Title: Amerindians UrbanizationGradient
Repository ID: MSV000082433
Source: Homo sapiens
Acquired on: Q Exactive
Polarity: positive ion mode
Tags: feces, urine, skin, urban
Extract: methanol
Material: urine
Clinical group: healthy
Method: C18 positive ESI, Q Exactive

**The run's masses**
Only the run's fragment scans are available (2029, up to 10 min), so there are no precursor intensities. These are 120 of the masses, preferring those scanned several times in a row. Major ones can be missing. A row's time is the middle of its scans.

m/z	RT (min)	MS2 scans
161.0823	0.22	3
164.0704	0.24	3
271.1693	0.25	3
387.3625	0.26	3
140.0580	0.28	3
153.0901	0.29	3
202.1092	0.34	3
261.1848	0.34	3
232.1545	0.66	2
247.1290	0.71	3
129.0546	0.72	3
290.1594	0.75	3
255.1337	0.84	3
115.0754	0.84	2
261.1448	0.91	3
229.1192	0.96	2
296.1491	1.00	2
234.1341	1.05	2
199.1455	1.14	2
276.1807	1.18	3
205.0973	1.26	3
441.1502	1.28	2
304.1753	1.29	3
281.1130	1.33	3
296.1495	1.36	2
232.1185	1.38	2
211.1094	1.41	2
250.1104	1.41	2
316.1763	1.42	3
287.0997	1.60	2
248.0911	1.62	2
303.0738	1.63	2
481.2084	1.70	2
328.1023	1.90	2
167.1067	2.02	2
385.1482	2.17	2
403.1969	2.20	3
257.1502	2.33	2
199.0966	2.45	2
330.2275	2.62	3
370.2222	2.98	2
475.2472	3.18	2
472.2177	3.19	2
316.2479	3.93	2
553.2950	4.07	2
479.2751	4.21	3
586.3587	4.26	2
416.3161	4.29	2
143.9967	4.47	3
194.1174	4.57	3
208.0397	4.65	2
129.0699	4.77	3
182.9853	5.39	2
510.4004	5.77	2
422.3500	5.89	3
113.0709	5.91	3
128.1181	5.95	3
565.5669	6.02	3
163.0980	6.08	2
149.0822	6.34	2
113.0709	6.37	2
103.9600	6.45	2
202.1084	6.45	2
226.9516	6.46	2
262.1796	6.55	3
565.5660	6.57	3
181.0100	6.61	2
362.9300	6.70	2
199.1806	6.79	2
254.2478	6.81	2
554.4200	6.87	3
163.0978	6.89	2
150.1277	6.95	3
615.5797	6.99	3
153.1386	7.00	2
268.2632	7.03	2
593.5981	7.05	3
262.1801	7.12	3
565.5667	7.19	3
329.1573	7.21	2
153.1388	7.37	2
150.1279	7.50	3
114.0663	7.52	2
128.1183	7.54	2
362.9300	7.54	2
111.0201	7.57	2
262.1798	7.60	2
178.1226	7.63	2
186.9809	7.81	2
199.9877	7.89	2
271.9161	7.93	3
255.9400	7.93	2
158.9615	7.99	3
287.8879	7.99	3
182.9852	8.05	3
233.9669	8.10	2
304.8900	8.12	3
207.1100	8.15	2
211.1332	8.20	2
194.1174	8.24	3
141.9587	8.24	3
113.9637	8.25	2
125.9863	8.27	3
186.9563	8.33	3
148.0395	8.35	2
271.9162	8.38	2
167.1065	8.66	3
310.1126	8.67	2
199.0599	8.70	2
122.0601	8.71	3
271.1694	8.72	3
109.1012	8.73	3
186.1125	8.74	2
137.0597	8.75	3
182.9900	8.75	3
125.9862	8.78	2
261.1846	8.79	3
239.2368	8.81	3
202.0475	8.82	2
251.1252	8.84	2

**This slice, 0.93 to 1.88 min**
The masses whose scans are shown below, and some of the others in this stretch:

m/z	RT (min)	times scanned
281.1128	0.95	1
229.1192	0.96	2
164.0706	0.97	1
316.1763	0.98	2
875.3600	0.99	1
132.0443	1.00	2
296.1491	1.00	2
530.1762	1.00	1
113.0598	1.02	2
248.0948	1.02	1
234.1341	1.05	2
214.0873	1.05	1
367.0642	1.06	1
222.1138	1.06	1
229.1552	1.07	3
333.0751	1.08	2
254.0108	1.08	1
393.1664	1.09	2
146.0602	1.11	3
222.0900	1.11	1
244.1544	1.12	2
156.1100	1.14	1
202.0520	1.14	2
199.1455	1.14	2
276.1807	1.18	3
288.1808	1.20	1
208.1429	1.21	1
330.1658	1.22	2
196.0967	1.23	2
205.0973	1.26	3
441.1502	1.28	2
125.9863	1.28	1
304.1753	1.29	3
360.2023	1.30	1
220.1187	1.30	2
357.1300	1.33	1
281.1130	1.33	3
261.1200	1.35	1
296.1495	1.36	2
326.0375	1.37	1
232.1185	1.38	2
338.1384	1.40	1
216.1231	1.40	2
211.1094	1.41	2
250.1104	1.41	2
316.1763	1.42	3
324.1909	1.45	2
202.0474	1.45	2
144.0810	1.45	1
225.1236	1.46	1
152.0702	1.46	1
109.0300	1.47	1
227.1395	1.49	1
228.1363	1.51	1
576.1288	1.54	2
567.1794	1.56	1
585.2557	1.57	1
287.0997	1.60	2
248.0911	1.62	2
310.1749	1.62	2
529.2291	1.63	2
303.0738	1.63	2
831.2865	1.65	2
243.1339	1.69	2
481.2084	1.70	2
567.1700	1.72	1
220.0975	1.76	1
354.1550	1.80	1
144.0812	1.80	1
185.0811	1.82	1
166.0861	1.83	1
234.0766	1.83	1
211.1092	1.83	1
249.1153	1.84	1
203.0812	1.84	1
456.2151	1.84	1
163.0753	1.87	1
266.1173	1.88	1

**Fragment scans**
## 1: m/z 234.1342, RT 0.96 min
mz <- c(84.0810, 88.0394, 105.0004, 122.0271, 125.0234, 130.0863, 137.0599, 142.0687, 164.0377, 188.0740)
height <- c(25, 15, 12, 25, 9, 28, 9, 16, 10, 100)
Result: Best ion formula, uncertain: C10H20NO5+. A better scan would help confirm this. Much of the strong signal is not assigned to this ion.

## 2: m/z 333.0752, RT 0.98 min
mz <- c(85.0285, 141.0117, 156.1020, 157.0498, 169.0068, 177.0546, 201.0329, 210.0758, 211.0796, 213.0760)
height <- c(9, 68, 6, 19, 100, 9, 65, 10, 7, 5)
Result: [M+H]+ of C12H16N2O7S, probably COC(=O)Cc1cn(C2OC(CO)C(O)C2O)c(=S)[nH]c1=O. (p = 0.73). Likely class: Pyrimidine nucleosides.
Structure candidates, most likely first: COC(=O)Cc1cn(C2OC(CO)C(O)C2O)c(=S)[nH]c1=O as [M+H]+, p=0.73 | COC(=O)CSc1[nH]c(=O)cc[n+]1C1OC(CO)C(O)C1O as [M+H]+, p=0.04 | other, p=0.23
Assigned peaks: 213.0760 = C10H13O5+ loss of C2H4N2O2S | 211.0796 = C11H15O2S+ loss of CH2N2O5 | 210.0758 = C10H12NO4+ loss of C2H5NO3S | 201.0329 = C7H9N2O3S+ loss of C5H8O4 | 177.0546 = C10H9O3+ loss of C2H8N2O4S | 169.0068 = C6H5N2O2S+ loss of C6H12O5 | 157.0498 = C7H9O4+ loss of C5H8N2O3S | 156.1020 = C8H14NO2+ loss of C4H3NO5S | 141.0117 = C5H5N2OS+ loss of C7H12O6 | 85.0285 = C4H5O2+

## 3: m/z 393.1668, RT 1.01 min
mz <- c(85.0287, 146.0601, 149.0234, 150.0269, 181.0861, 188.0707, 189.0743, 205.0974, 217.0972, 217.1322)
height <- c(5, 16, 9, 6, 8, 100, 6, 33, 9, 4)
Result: Tentative formulas, best first: C19H25N2O7+, score 0.09. Small ions: 85.0287 C4H5O2+.

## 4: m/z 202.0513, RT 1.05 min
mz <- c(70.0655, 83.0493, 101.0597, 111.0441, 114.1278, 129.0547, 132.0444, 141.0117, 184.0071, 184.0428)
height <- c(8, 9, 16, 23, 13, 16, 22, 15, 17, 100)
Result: Best ion formula, uncertain: C8H12NO3S+. (p = 0.70).
Assigned peaks: 184.0428 = C8H10NO2S+ loss of H2O | 132.0444 = C8H6NO+ | 129.0547 = C6H9O3+ loss of C2H3NS | 111.0441 = C6H7O2+ loss of C2H5NOS | 101.0597 = C5H9O2+ loss of C3H3NOS | 83.0493 = C5H7O+ loss of C3H5NO2S | 70.0655 = C4H8N+ loss of C4H4O3S

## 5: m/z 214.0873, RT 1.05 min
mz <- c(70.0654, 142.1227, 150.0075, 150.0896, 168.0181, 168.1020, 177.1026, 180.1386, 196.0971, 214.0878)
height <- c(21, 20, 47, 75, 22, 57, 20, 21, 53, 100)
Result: Best ion formula, uncertain: C8H17NNaO2S+. This ion alone may not settle the call.

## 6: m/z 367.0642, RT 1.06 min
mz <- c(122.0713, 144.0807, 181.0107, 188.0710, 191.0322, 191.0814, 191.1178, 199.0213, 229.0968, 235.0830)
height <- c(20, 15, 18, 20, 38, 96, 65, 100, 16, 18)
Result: The ion is C14H16NaO10+. A better scan would help confirm this.

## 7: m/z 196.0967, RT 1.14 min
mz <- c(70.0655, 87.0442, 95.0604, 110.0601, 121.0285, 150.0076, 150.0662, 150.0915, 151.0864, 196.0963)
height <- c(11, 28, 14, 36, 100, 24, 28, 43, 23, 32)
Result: Likely formula C10H13NO3 ([M+H]+, ion C10H14NO3+). (p = 0.87).
Assigned peaks: 196.0963 = C10H14NO3+ (precursor) | 150.0915 = C9H12NO+ loss of CH2O2 | 121.0285 = C7H5O2+ loss of C3H9NO | 110.0601 = C6H8NO+ loss of C4H6O2 | 87.0442 = C4H7O2+ loss of C6H7NO | 70.0655 = C4H8N+ loss of C6H6O3

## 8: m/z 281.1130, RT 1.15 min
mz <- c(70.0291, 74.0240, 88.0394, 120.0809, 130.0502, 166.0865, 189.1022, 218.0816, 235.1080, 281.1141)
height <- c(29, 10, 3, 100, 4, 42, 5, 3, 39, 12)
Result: Tentatively beta-aspartyl-phenylalanine, NC(CC(=O)NC(Cc1ccccc1)C(=O)O)C(=O)O (C13H16N2O5, [M+H]+). (p = 0.62).
Structure candidates for C13H16N2O5 [M+H]+, most likely first: beta-aspartyl-phenylalanine, NC(CC(=O)NC(Cc1ccccc1)C(=O)O)C(=O)O, p=0.62 | Asp-Phe, NC(CC(=O)O)C(=O)NC(Cc1ccccc1)C(=O)O, p=0.05 | other, p=0.33
Assigned peaks: 281.1141 = C13H17N2O5+ (precursor) | 235.1080 = C12H15N2O3+ loss of CH2O2 | 189.1022 = C11H13N2O+ loss of C2H4O4 | 166.0865 = C9H12NO2+ loss of C4H5NO3 | 120.0809 = C8H10N+ loss of C5H7NO5 | 74.0240 = C2H4NO2+ | 70.0291 = C3H4NO+

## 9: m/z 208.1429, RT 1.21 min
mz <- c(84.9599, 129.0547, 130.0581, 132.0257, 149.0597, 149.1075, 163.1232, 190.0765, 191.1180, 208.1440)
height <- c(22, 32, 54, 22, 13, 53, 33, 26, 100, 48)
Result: Small ions: 163.1232 C10H15N2+, 149.1075 C9H13N2+.

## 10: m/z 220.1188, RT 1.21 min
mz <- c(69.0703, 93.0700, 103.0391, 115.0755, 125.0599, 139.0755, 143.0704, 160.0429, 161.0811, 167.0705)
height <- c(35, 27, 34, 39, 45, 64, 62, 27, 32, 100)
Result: Best ion formula, uncertain: C9H18NO5+. (p = 0.70).
Assigned peaks: 167.0705 = C9H11O3+ loss of 2 H2O + NH3 | 161.0811 = C7H13O4+ loss of C2H5NO | 143.0704 = C7H11O3+ loss of C2H7NO2 | 139.0755 = C8H11O2+ | 125.0599 = C7H9O2+ | 115.0755 = C6H11O2+ loss of C3H7NO3 | 103.0391 = C4H7O3+ loss of C5H11NO2 | 93.0700 = C7H9+ | 69.0703 = C5H9+ loss of C4H9NO5

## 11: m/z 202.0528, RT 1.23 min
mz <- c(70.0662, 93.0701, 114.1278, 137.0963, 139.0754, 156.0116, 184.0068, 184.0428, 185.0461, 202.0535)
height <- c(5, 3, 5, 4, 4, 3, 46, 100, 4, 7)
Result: Best ion formula, uncertain: C8H12NO3S+. A better scan would help confirm this. (p = 0.69).
Assigned peaks: 202.0535 = C8H12NO3S+ (precursor) | 184.0428 = C8H10NO2S+ loss of H2O

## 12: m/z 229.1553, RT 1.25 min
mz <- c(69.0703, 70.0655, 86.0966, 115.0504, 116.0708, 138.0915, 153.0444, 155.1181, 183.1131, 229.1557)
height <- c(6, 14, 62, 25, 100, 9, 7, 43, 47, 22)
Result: Likely formula C11H20N2O3 ([M+H]+, ion C11H21N2O3+). (p = 0.90).
Assigned peaks: 229.1557 = C11H21N2O3+ (precursor) | 183.1131 = C9H15N2O2+ loss of C2H6O | 155.1181 = C8H15N2O+ loss of C3H6O2 | 138.0915 = C8H12NO+ loss of C3H9NO2 | 116.0708 = C5H10NO2+ loss of C6H11NO | 115.0504 = C4H7N2O2+ loss of C7H14O | 86.0966 = C5H12N+ loss of C6H9NO3 | 70.0655 = C4H8N+ loss of C7H13NO3 | 69.0703 = C5H9+ loss of C6H12N2O3

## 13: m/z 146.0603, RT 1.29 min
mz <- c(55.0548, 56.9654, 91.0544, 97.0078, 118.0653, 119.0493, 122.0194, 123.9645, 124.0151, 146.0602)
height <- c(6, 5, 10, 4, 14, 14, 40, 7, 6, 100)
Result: Best ion formula, uncertain: C9H8NO+. May be an in-source fragment.

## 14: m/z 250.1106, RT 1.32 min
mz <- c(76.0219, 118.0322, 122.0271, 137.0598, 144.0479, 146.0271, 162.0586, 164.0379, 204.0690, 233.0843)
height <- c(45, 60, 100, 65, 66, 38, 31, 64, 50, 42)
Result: Best ion formula, uncertain: C10H20NO4S+. A better scan would help confirm this. (p = 0.77).
Assigned peaks: 233.0843 = C10H17O4S+ loss of NH3 | 204.0690 = C8H14NO3S+ loss of C2H6O | 164.0379 = C5H10NO3S+ loss of C5H10O | 162.0586 = C6H12NO2S+ loss of C4H8O2 | 146.0271 = C5H8NO2S+ loss of C5H12O2 | 144.0479 = C6H10NOS+ loss of C4H10O3 | 137.0598 = C8H9O2+ | 122.0271 = C3H8NO2S+ loss of C7H12O2 | 118.0322 = C4H8NOS+ loss of C6H12O3 | 76.0219 = C2H6NS+ loss of C8H14O4

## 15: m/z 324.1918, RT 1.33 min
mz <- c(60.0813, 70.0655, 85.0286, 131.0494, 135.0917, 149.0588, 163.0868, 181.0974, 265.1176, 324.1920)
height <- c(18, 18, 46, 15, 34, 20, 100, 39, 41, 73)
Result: Best ion formula, uncertain: C16H26N3O4+. (p = 0.51).
Assigned peaks: 324.1920 = C16H26N3O4+ (precursor) | 265.1176 = C13H17N2O4+ loss of C3H9N | 181.0974 = C9H13N2O2+ loss of C7H13NO2 | 163.0868 = C9H11N2O+ loss of C7H15NO3 | 135.0917 = C8H11N2+ loss of C8H15NO4 | 131.0494 = C9H7O+ loss of C7H19N3O3 | 85.0286 = C4H5O2+ | 70.0655 = C4H8N+ | 60.0813 = C3H10N+

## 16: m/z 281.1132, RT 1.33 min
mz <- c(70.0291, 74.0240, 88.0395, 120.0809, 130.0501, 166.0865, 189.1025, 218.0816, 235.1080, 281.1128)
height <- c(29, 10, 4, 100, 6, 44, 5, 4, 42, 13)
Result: Tentatively beta-aspartyl-phenylalanine, NC(CC(=O)NC(Cc1ccccc1)C(=O)O)C(=O)O (C13H16N2O5, [M+H]+). (p = 0.62).
Structure candidates for C13H16N2O5 [M+H]+, most likely first: beta-aspartyl-phenylalanine, NC(CC(=O)NC(Cc1ccccc1)C(=O)O)C(=O)O, p=0.62 | Asp-Phe, NC(CC(=O)O)C(=O)NC(Cc1ccccc1)C(=O)O, p=0.05 | other, p=0.33
Assigned peaks: 281.1128 = C13H17N2O5+ (precursor) | 235.1080 = C12H15N2O3+ loss of CH2O2 | 218.0816 = C12H12NO3+ loss of CH5NO2 | 189.1025 = C11H13N2O+ loss of C2H4O4 | 166.0865 = C9H12NO2+ loss of C4H5NO3 | 130.0501 = C5H8NO3+ loss of C8H9NO2 | 120.0809 = C8H10N+ loss of C5H7NO5 | 74.0240 = C2H4NO2+ | 70.0291 = C3H4NO+

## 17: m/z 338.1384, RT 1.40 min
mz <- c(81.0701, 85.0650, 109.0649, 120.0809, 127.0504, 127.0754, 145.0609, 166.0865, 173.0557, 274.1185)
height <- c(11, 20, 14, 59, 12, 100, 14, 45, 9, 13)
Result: Tentative formulas, best first: C12H24N3O6S+, score 0.52. If right, neutral C12H23N3O6S, [M+H]+. If C12H24N3O6S+: fragment formulas: 173.0557 C6H9N2O4+, 166.0865 C9H12NO2+, 145.0609 C5H9N2O3+, 127.0754 C7H11O2+, 127.0504 C5H7N2O2+, 120.0809 C8H10N+, 109.0649 C7H9O+, 85.0650 C5H9O+, 81.0701 C6H9+.

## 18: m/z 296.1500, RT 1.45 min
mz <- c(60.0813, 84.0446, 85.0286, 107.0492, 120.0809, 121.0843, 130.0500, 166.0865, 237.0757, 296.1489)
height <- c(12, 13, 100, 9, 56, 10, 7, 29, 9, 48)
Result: Likely formula C15H21NO5 ([M+H]+, ion C15H22NO5+). (p = 0.75).
Structure candidates for C15H21NO5 [M+H]+, most likely first: 4-hydroxyphenylacetoylcarnitine, C[N+](C)(C)CC(CC(=O)[O-])OC(=O)Cc1ccc(O)cc1, p=0.25 | C[N+](C)(C)CC(CC(=O)[O-])OC(=O)Cc1cccc(O)c1 (in silico), p=0.03 | other, p=0.72
Assigned peaks: 296.1489 = C15H22NO5+ (precursor) | 237.0757 = C12H13O5+ loss of C3H9N | 166.0865 = C9H12NO2+ loss of C6H10O3 | 130.0500 = C5H8NO3+ loss of C10H14O2 | 120.0809 = C8H10N+ loss of C7H12O5 | 107.0492 = C7H7O+ loss of C8H15NO4 | 85.0286 = C4H5O2+ | 84.0446 = C4H6NO+ | 60.0813 = C3H10N+

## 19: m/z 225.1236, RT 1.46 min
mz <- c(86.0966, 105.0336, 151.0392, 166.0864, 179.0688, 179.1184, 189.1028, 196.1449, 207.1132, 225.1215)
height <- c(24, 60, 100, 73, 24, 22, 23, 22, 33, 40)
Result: Likely formula C11H16N2O3 ([M+H]+, ion C11H17N2O3+). (p = 0.84).
Assigned peaks: 225.1215 = C11H17N2O3+ (precursor) | 207.1132 = C11H15N2O2+ loss of H2O | 189.1028 = C11H13N2O+ loss of 2 H2O | 179.1184 = C10H15N2O+ loss of CH2O2 | 166.0864 = C9H12NO2+ loss of C2H5NO | 151.0392 = C8H7O3+ loss of C3H10N2 | 105.0336 = C7H5O+ loss of C4H12N2O2 | 86.0966 = C5H12N+ loss of C6H5NO3

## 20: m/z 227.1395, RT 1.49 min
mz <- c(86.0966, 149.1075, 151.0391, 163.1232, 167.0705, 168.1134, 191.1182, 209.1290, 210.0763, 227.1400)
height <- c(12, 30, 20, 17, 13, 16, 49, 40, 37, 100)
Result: Likely formula C11H18N2O3 ([M+H]+, ion C11H19N2O3+). (p = 0.92).
Structure candidates for C11H18N2O3 [M+H]+, most likely first: Cc1nc(C)c(CC(O)C(O)CO)nc1C (in silico), p=0.12 | other, p=0.88
Assigned peaks: 227.1400 = C11H19N2O3+ (precursor) | 209.1290 = C11H17N2O2+ loss of H2O | 191.1182 = C11H15N2O+ loss of 2 H2O | 167.0705 = C9H11O3+ loss of C2H8N2 | 163.1232 = C10H15N2+ loss of CH2O2 + H2O | 149.1075 = C9H13N2+ loss of C2H6O3 | 86.0966 = C5H12N+ loss of C6H7NO3

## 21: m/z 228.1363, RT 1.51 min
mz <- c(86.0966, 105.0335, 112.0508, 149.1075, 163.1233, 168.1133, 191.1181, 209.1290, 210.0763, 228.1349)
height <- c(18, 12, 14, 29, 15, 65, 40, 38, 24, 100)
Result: Best ion formula, uncertain: C13H19NNaO+.

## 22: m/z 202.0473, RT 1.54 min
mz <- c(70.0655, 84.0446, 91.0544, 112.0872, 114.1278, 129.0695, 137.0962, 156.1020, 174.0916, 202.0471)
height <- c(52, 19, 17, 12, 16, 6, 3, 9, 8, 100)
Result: Best ion formula, uncertain: C9H9NNaO3+.

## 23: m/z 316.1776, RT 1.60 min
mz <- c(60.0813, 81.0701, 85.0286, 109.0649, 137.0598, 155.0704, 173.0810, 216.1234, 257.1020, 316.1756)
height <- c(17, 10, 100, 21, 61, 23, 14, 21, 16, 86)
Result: Tentatively the lipid CAR 8:2;O2 (C15H25NO6, [M+H]+). (p = 0.84).
Assigned peaks: 316.1756 = C15H26NO6+ (precursor) | 257.1020 = C12H17O6+ loss of C3H9N | 216.1234 = C10H18NO4+ loss of C5H8O2 | 173.0810 = C8H13O4+ loss of C7H13NO2 | 155.0704 = C8H11O3+ loss of C7H15NO3 | 137.0598 = C8H9O2+ loss of C7H17NO4 | 109.0649 = C7H9O+ | 85.0286 = C4H5O2+ | 81.0701 = C6H9+ | 60.0813 = C3H10N+

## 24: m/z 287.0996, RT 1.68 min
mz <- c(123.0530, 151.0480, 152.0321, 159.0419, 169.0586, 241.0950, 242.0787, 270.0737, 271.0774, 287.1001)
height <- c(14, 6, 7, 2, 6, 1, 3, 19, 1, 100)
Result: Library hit: Phenylacetylglutamine; C13H16N2O4; [M+Na]+; NC(=O)CCC(NC(=O)Cc1ccccc1)C(=O)O. Class: Organic acids and derivatives > Carboxylic acids and derivatives.
Assigned peaks: 287.1001 = C13H16N2NaO4+ (precursor) | 270.0737 = C13H13NNaO4+ loss of NH3 | 169.0586 = C5H10N2NaO3+ loss of C8H6O | 152.0321 = C5H7NNaO3+ loss of C8H9NO | 151.0480 = C5H8N2NaO2+ loss of C8H8O2 | 123.0530 = C4H8N2NaO+ loss of C9H8O3

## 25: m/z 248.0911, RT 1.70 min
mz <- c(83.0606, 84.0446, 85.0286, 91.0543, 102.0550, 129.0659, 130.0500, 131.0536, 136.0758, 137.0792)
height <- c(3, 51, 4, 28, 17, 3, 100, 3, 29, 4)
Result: Tentatively N-Phenylacetylglutamic acid, O=C(O)CCC(NC(=O)Cc1ccccc1)C(=O)O or a related isomer (C13H15NO5, [M+H-H2O]+). (p = 0.63).
Structure candidates for C13H15NO5 [M+H-H2O]+, most likely first: N-Phenylacetylglutamic acid, O=C(O)CCC(NC(=O)Cc1ccccc1)C(=O)O, p=0.45 | other, p=0.55
Assigned peaks: 136.0758 = C8H10NO+ loss of C5H4O3 | 130.0500 = C5H8NO3+ loss of C8H6O | 102.0550 = C4H8NO2+ loss of C9H6O2 | 91.0543 = C7H7+ loss of C6H7NO4 | 84.0446 = C4H6NO+ loss of C9H8O3

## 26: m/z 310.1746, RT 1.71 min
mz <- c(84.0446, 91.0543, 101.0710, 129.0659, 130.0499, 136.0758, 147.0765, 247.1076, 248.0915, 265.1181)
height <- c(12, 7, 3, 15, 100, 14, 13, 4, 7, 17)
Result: Best ion formula, uncertain: C15H24N3O4+. (p = 0.89). Likely class: Carboxylic acids and derivatives.
Assigned peaks: 265.1181 = C13H17N2O4+ loss of C2H7N | 247.1076 = C13H15N2O3+ | 147.0765 = C5H11N2O3+ loss of C10H13NO | 136.0758 = C8H10NO+ loss of C7H14N2O3 | 130.0499 = C5H8NO3+ loss of C10H16N2O | 129.0659 = C5H9N2O2+ loss of C10H15NO2 | 91.0543 = C7H7+ | 84.0446 = C4H6NO+

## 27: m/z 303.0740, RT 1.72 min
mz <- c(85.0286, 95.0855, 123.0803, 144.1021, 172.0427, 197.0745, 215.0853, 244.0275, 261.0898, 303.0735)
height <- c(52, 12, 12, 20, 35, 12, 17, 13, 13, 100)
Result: Comes out with scan 24, and the two masses fit one molecule, C13H16N2O4, as [M+Na]+ there and [M+K]+ here. [M+K]+ of C13H16N2O4, probably Phenylacetylglutamine, NC(=O)CCC(NC(=O)Cc1ccccc1)C(=O)O. (p = 0.89). Likely class: Carboxylic acids and derivatives. This ion alone may not settle the call.
Assigned peaks: 303.0735 = C13H16KN2O4+ (precursor) | 144.1021 = C7H14NO2+ loss of C6H2KNO2 | 123.0803 = C8H11O+ loss of C5H5KN2O3 | 95.0855 = C7H11+ | 85.0286 = C4H5O2+

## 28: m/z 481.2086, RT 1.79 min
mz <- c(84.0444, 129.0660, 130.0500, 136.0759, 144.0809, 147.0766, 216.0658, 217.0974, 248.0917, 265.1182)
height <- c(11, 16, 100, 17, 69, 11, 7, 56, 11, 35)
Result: Tentative formulas, best first: C25H29N4O6+, score 0.14. Small ions: 147.0766 C5H11N2O3+, 144.0809 C10H10N+, 136.0759 C8H10NO+, 130.0500 C5H8NO3+, 129.0660 C5H9N2O2+, 84.0444 C4H6NO+.

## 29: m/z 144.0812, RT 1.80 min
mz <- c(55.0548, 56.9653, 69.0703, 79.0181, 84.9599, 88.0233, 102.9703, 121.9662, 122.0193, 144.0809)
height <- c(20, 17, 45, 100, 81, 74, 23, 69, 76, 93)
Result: Best ion formula, uncertain: C10H10N+. A better scan would help confirm this. Much of the strong signal is not assigned to this ion.

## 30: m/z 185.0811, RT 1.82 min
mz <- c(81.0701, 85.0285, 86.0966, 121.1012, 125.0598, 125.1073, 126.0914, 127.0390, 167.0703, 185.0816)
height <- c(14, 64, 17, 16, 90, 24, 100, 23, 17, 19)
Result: Precursor loses H2O to 167.0703, C2H4O2 to 125.0598. Small ions: 127.0390 C6H7O3+, 125.0598 C7H9O2+, 85.0285 C4H5O2+, 81.0701 C6H9+.

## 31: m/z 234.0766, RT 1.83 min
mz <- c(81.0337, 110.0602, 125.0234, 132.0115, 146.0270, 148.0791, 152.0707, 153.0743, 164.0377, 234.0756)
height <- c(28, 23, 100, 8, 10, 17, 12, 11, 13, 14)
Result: Likely calcium adduct ion: CaC6H16N3O4+. (p = 0.54)

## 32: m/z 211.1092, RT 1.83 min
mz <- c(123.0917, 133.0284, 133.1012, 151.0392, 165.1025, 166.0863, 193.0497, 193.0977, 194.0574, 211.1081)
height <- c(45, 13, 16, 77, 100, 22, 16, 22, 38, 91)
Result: Likely formula C10H14N2O3 ([M+H]+, ion C10H15N2O3+). (p = 0.70).
Assigned peaks: 211.1081 = C10H15N2O3+ (precursor) | 193.0977 = C10H13N2O2+ loss of H2O | 166.0863 = C9H12NO2+ loss of CH3NO | 165.1025 = C9H13N2O+ loss of CH2O2 | 151.0392 = C8H7O3+ loss of C2H8N2 | 133.0284 = C8H5O2+ | 123.0917 = C7H11N2+ loss of C3H4O3

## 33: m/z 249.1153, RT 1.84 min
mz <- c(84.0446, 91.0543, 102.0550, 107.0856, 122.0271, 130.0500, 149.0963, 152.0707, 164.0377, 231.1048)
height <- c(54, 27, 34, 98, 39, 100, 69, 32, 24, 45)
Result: Precursor loses H2O to 231.1048. Small ions: 107.0856 C8H11+, 91.0543 C7H7+.

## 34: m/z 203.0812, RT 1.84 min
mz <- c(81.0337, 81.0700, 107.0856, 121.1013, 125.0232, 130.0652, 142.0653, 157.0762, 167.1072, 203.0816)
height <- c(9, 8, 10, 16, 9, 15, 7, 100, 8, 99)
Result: The ion is C11H11N2O2+. (p = 0.91).
Assigned peaks: 203.0816 = C11H11N2O2+ (precursor) | 157.0762 = C10H9N2+ loss of CH2O2 | 142.0653 = C10H8N+ loss of CH3NO2 | 130.0652 = C9H8N+ loss of C2H3NO2 | 107.0856 = C8H11+ loss of C3N2O2 | 81.0337 = C5H5O+ loss of C6H6N2O

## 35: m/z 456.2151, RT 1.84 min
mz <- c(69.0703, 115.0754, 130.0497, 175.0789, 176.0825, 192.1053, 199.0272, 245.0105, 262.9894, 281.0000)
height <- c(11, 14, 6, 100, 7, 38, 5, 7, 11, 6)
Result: Small ions: 130.0497 C5H8NO3+, 115.0754 C6H11O2+, 69.0703 C5H9+.

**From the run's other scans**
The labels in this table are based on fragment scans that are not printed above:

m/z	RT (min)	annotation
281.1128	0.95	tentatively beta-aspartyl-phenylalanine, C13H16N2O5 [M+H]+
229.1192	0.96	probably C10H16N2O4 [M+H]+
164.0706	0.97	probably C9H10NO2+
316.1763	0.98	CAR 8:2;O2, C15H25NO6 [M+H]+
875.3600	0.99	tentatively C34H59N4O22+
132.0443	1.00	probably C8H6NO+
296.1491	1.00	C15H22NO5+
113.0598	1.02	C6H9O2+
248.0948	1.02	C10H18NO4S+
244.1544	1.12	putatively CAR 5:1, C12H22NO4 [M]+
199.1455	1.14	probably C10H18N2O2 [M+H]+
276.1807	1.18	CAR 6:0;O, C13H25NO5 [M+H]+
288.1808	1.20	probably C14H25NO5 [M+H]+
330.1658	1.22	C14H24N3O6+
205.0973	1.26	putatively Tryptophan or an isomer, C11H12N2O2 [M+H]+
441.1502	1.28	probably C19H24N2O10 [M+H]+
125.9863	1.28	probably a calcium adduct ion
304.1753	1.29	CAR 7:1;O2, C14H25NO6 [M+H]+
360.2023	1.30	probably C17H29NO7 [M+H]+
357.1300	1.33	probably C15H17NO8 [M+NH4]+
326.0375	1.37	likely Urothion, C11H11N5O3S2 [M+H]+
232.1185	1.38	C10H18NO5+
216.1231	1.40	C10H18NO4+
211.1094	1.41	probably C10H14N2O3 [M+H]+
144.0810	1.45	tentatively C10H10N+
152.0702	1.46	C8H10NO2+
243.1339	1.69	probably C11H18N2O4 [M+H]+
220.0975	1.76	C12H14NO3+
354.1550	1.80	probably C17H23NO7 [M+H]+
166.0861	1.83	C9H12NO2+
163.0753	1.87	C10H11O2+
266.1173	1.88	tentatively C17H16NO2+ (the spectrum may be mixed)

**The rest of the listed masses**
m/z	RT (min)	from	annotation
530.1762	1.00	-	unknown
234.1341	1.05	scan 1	tentatively C10H20NO5+ (the spectrum may be mixed)
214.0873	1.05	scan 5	tentatively C8H17NNaO2S+
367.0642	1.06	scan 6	probably C14H16NaO10+
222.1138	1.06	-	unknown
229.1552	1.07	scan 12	probably C11H20N2O3 [M+H]+
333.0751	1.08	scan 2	likely COC(=O)Cc1cn(C2OC(CO)C(O)C2O)c(=S)[nH]c1=O, C12H16N2O7S [M+H]+
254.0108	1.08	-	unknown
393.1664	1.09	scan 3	unknown
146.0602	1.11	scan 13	tentatively C9H8NO+
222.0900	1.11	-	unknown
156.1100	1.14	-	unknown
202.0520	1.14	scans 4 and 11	tentatively C8H12NO3S+
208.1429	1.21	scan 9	unknown
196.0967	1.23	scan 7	probably C10H13NO3 [M+H]+
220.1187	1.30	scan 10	tentatively C9H18NO5+
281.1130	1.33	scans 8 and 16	tentatively beta-aspartyl-phenylalanine, C13H16N2O5 [M+H]+
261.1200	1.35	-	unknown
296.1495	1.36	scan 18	probably C15H21NO5 [M+H]+
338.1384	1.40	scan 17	unknown
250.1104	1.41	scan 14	tentatively C10H20NO4S+
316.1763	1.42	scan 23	tentatively CAR 8:2;O2, C15H25NO6 [M+H]+
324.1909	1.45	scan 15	tentatively C16H26N3O4+
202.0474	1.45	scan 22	tentatively C9H9NNaO3+
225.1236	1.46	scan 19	probably C11H16N2O3 [M+H]+
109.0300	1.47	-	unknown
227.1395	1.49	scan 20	probably C11H18N2O3 [M+H]+
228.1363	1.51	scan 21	tentatively C13H19NNaO+
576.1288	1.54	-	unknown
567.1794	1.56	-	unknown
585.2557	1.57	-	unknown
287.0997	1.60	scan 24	putatively Phenylacetylglutamine, C13H16N2O4 [M+Na]+
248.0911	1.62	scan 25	tentatively N-Phenylacetylglutamic acid or an isomer, C13H15NO5 [M+H-H2O]+
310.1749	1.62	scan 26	tentatively C15H24N3O4+
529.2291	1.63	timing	probably [2M+H]+ of the molecule that gives 287.0997 (putatively Phenylacetylglutamine)
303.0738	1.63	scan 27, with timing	probably [M+K]+ of the molecule that gives 287.0997 (putatively Phenylacetylglutamine)
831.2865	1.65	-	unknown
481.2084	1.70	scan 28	unknown
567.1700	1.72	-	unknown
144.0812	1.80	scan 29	tentatively C10H10N+ (the spectrum may be mixed)
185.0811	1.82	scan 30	unknown
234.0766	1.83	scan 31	probably a calcium adduct ion
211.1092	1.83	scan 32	probably C10H14N2O3 [M+H]+
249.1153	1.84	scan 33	unknown
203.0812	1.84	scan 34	C11H11N2O2+
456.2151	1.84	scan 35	unknown

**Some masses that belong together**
- At 1.60 min, 3 masses probably come from one molecule, putatively Phenylacetylglutamine (C13H16N2O4): 287.0997 [M+Na]+, 303.0738 [M+K]+ and 529.2291 [2M+H]+.